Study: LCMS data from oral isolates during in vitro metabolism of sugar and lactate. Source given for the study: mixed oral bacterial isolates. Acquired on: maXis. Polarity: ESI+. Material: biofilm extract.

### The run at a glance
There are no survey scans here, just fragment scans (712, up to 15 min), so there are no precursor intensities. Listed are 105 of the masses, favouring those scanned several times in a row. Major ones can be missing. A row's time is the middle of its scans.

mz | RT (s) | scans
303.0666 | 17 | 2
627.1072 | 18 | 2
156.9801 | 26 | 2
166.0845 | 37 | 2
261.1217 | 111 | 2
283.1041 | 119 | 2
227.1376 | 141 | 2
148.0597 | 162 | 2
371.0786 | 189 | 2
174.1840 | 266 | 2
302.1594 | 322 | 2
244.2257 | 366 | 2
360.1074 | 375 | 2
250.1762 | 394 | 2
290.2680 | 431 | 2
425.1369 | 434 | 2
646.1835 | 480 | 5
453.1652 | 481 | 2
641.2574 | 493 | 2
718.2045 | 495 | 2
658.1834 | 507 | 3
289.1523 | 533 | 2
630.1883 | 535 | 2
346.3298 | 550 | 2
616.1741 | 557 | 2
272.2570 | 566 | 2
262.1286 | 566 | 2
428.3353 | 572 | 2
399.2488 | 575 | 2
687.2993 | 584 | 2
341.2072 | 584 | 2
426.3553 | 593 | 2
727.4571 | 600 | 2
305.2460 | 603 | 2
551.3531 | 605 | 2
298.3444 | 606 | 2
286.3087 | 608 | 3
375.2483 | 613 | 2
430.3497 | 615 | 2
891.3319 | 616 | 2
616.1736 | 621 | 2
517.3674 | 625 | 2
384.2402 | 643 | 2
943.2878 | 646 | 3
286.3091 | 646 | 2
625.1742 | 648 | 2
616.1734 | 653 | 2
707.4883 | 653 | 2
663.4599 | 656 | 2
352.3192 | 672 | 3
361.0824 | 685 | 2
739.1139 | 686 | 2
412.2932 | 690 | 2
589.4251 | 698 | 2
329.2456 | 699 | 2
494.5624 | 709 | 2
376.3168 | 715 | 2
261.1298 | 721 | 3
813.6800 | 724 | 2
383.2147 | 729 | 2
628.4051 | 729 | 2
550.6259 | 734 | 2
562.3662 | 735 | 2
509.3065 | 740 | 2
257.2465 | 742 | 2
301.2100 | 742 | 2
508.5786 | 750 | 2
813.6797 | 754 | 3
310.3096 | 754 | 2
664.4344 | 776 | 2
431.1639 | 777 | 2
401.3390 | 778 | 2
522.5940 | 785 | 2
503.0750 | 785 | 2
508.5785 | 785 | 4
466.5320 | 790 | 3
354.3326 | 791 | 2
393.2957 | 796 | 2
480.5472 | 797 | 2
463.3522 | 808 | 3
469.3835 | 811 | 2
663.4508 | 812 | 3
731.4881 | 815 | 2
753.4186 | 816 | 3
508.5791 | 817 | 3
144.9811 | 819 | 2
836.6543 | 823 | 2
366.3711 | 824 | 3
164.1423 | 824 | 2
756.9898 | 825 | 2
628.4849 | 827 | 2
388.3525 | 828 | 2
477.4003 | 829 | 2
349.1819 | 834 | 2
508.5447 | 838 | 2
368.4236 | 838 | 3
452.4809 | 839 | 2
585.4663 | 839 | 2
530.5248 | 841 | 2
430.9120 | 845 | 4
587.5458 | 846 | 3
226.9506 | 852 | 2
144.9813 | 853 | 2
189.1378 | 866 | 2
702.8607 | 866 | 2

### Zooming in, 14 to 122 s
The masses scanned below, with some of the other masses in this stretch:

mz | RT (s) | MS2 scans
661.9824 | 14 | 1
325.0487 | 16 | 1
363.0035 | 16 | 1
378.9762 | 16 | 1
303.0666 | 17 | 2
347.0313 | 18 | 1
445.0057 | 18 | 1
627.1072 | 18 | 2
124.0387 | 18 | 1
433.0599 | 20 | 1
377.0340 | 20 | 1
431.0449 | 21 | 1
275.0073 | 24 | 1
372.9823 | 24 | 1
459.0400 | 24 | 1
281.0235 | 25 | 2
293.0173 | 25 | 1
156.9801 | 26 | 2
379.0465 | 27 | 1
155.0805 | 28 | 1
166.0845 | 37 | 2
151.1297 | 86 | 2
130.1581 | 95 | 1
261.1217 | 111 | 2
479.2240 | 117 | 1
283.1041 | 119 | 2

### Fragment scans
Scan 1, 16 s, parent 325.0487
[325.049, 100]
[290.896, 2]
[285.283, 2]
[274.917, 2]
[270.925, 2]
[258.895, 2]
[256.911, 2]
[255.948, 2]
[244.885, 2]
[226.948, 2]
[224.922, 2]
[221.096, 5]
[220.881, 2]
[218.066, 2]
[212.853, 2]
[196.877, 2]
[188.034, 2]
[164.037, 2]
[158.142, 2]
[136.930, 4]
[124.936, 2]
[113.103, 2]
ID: Best ion formula, uncertain: C8H18N2NaO6S2+. This ion alone may not settle the call.

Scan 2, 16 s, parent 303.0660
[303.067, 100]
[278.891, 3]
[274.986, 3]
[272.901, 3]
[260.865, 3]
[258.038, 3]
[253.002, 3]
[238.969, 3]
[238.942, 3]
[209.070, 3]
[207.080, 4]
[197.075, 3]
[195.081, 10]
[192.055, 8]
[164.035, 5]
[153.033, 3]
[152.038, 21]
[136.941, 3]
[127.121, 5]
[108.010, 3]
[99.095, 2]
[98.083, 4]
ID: Best ion formula, uncertain: C8H19N2O6S2+. This scan alone may not settle the call.
Fragment ions: 207.080 C7H15N2O3S+ (CH4O3S lost); 195.081 C6H15N2O3S+; 153.033 C3H9N2O3S+; 152.038 C4H10NO3S+; 127.121 C7H15N2+; 108.010 C2H6NO2S+

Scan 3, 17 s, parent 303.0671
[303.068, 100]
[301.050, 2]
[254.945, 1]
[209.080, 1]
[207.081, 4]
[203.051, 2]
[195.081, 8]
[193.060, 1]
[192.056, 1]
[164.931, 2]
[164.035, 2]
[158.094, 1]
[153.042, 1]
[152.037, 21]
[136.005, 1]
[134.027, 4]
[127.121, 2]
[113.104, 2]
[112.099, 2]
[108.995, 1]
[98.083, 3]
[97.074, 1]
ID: Best ion formula, uncertain: C8H19N2O6S2+. Class: Diazinanes.
Fragment ions: 303.068 C8H19N2O6S2+ precursor; 207.081 C7H15N2O3S+ (CH4O3S lost); 195.081 C6H15N2O3S+; 164.931 C3HO4S2+; 152.037 C4H10NO3S+; 136.005 C3H6NO3S+; 134.027 C4H8NO2S+; 127.121 C7H15N2+; 108.995 C2H5O3S+

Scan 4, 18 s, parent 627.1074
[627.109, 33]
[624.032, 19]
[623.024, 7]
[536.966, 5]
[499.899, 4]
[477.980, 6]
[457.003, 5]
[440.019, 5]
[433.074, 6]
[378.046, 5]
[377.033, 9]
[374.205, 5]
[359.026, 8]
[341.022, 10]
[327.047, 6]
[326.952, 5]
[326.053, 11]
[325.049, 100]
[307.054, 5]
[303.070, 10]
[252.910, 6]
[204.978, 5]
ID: Formula candidates: C26H27O16S+, score 0.17. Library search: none.

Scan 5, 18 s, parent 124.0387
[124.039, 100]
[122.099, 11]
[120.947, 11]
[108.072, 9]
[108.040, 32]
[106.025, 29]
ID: Composition C6H6NO2+; not identified further. This scan alone may not settle the call.

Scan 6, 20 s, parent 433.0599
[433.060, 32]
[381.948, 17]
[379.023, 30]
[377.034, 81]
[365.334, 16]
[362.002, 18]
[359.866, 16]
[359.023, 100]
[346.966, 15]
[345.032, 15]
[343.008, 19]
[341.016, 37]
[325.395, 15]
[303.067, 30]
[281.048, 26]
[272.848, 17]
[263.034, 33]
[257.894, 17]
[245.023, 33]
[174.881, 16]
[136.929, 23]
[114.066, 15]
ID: Precursor loses 3 H2O to 379.023. No confident formula. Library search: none.

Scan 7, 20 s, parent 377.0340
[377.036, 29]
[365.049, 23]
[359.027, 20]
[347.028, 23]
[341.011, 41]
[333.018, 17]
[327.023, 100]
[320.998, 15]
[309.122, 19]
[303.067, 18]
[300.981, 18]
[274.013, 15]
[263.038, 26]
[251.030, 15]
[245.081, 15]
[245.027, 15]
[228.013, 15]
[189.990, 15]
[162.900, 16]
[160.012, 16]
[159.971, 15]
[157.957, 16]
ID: Precursor loses 2 H2O to 341.011. Formula candidates: C10H15N2NaO10P+, score 0.32. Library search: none.

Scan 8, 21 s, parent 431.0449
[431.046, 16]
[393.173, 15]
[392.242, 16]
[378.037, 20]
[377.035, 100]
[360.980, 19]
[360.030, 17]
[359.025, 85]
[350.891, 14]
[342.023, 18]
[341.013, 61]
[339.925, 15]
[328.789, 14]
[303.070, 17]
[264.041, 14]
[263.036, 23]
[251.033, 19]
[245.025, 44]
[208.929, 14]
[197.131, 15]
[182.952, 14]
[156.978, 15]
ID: Formula candidates: C14H16NaO14+, score 0.08. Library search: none.

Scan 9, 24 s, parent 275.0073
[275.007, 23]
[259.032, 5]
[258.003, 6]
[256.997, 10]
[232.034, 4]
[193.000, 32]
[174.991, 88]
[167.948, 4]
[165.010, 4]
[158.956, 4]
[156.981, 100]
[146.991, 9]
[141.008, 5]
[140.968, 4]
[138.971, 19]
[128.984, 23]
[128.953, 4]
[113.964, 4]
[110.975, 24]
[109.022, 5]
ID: Likely metal adduct ion.

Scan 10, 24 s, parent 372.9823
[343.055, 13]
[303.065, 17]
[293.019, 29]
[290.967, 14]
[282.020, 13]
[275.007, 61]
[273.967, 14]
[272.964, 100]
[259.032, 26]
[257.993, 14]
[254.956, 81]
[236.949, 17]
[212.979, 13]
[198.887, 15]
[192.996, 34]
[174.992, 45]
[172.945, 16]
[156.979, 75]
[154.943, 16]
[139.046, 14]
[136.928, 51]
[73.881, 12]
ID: Formula candidates: C12H9N2O8S2+, score 0.12. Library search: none.

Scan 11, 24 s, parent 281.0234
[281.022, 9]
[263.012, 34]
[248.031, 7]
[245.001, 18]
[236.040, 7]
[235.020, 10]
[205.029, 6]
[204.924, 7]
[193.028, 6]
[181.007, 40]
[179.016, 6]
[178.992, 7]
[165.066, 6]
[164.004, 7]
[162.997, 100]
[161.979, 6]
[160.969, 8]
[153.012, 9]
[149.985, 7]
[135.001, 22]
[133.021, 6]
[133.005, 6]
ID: Best ion formula, uncertain: C11H9N2O5S+.
Fragment ions: 281.022 C11H9N2O5S+ precursor; 263.012 C11H7N2O4S+ (H2O lost); 181.007 C7H5N2O2S+; 179.016 C9H7O2S+; 165.066 C8H9N2O2+; 153.012 C6H5N2OS+; 149.985 C3H4NO4S+

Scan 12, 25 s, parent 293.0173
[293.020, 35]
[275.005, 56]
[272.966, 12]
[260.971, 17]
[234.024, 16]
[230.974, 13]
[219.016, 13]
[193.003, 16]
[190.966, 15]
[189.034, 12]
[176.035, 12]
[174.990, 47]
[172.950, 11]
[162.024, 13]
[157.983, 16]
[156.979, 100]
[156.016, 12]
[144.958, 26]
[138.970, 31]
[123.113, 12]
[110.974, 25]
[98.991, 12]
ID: Precursor loses H2O to 275.005, C2H2O3 to 219.016. No confident formula. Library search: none.

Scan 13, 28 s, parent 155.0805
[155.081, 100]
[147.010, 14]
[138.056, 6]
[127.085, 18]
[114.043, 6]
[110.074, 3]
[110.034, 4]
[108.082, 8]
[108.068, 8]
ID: Best ion formula, uncertain: C7H11N2O2+. This scan alone may not settle the call.
Fragment ions: 155.081 C7H11N2O2+ precursor; 138.056 C7H8NO2+ (NH3 lost); 127.085 C6H11N2O+ (CO lost)

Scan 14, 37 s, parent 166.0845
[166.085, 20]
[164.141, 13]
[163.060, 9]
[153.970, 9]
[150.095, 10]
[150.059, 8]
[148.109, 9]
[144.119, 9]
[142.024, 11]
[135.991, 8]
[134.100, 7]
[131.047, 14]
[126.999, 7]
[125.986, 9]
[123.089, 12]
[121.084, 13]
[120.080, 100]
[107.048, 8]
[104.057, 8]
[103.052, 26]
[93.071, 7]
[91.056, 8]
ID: Precursor loses H2O + NH3 to 131.047. No confident formula. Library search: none.

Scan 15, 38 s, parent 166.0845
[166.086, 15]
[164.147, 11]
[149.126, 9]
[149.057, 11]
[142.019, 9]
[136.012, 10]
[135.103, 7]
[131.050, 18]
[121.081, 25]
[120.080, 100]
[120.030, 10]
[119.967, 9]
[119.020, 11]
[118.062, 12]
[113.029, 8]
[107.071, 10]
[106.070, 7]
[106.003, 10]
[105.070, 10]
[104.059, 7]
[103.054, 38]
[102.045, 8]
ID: Precursor loses NH3 to 149.057. No confident formula. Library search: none.

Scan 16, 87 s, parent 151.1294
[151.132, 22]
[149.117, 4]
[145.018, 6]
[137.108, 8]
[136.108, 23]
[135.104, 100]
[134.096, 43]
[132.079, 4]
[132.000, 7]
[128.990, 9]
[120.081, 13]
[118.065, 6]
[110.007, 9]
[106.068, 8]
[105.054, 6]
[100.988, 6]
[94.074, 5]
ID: No confident formula. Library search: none.

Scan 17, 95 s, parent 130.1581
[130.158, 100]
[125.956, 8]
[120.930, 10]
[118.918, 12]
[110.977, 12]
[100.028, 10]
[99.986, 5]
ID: Best ion formula, uncertain: C8H20N+. This scan alone may not settle the call.

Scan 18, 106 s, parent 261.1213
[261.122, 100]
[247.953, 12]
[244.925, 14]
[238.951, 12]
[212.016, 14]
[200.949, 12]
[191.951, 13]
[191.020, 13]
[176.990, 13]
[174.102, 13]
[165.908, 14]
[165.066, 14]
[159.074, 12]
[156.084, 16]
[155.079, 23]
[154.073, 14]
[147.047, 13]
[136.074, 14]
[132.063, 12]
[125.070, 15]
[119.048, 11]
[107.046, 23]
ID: Composition C14H17N2O3+; not identified further. This scan alone may not settle the call. Some main peaks are unassigned, so the spectrum may be mixed.

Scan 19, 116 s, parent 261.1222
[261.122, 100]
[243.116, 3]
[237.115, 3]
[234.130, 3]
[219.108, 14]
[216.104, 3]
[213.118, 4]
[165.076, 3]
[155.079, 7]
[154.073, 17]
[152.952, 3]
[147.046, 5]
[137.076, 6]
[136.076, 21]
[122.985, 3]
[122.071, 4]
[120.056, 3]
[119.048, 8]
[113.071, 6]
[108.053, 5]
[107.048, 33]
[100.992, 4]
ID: [M+H]+ of C14H16N2O3; a weak lead is cyclo(tyrosyl-prolyl), O=C1NC(Cc2ccc(O)cc2)C(=O)N2CCCC12 or something close to it.
Fragment ions: 261.122 C14H17N2O3+ precursor; 216.104 C13H14NO2+ (CH3NO lost); 136.076 C8H10NO+; 119.048 C8H7O+; 113.071 C5H9N2O+; 107.048 C7H7O+

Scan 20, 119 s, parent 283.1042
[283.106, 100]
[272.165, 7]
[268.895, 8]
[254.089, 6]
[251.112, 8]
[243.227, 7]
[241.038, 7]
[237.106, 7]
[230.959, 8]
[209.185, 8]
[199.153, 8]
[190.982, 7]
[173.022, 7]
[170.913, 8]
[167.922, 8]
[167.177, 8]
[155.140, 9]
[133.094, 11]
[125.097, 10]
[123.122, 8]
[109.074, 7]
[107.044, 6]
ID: Best ion formula, uncertain: C14H16N2NaO3+. This ion alone may not settle the call.

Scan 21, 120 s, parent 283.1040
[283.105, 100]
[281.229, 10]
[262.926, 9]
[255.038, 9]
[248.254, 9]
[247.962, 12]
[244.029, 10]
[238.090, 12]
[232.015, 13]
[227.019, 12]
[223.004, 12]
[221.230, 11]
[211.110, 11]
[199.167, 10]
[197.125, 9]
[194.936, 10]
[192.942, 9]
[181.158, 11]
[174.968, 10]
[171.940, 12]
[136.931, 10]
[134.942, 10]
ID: Best ion formula, uncertain: C14H16N2NaO3+. This ion alone may not settle the call. Some main peaks are unassigned, so the spectrum may be mixed.

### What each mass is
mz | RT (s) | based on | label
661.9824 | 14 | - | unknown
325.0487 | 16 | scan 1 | tentatively C8H18N2NaO6S2+
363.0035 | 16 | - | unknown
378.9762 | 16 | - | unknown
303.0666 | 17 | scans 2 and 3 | tentatively C8H19N2O6S2+
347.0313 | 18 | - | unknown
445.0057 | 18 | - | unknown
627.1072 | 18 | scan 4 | unknown
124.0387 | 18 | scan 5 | probably C6H6NO2+
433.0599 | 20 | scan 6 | unknown
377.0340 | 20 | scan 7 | unknown
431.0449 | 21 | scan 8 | unknown
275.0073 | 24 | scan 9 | probably a metal adduct ion
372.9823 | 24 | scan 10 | unknown
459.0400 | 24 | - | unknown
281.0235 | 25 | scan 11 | tentatively C11H9N2O5S+
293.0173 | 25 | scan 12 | unknown
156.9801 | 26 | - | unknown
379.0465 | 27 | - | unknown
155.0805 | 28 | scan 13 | tentatively C7H11N2O2+
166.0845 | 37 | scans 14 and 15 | unknown
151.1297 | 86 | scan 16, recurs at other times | unknown (perhaps background, or a peak's tail)
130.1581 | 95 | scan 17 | tentatively C8H20N+
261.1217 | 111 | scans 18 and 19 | tentatively cyclo(tyrosyl-prolyl) or an isomer, C14H16N2O3 [M+H]+
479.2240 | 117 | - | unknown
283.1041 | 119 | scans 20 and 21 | tentatively C14H16N2NaO3+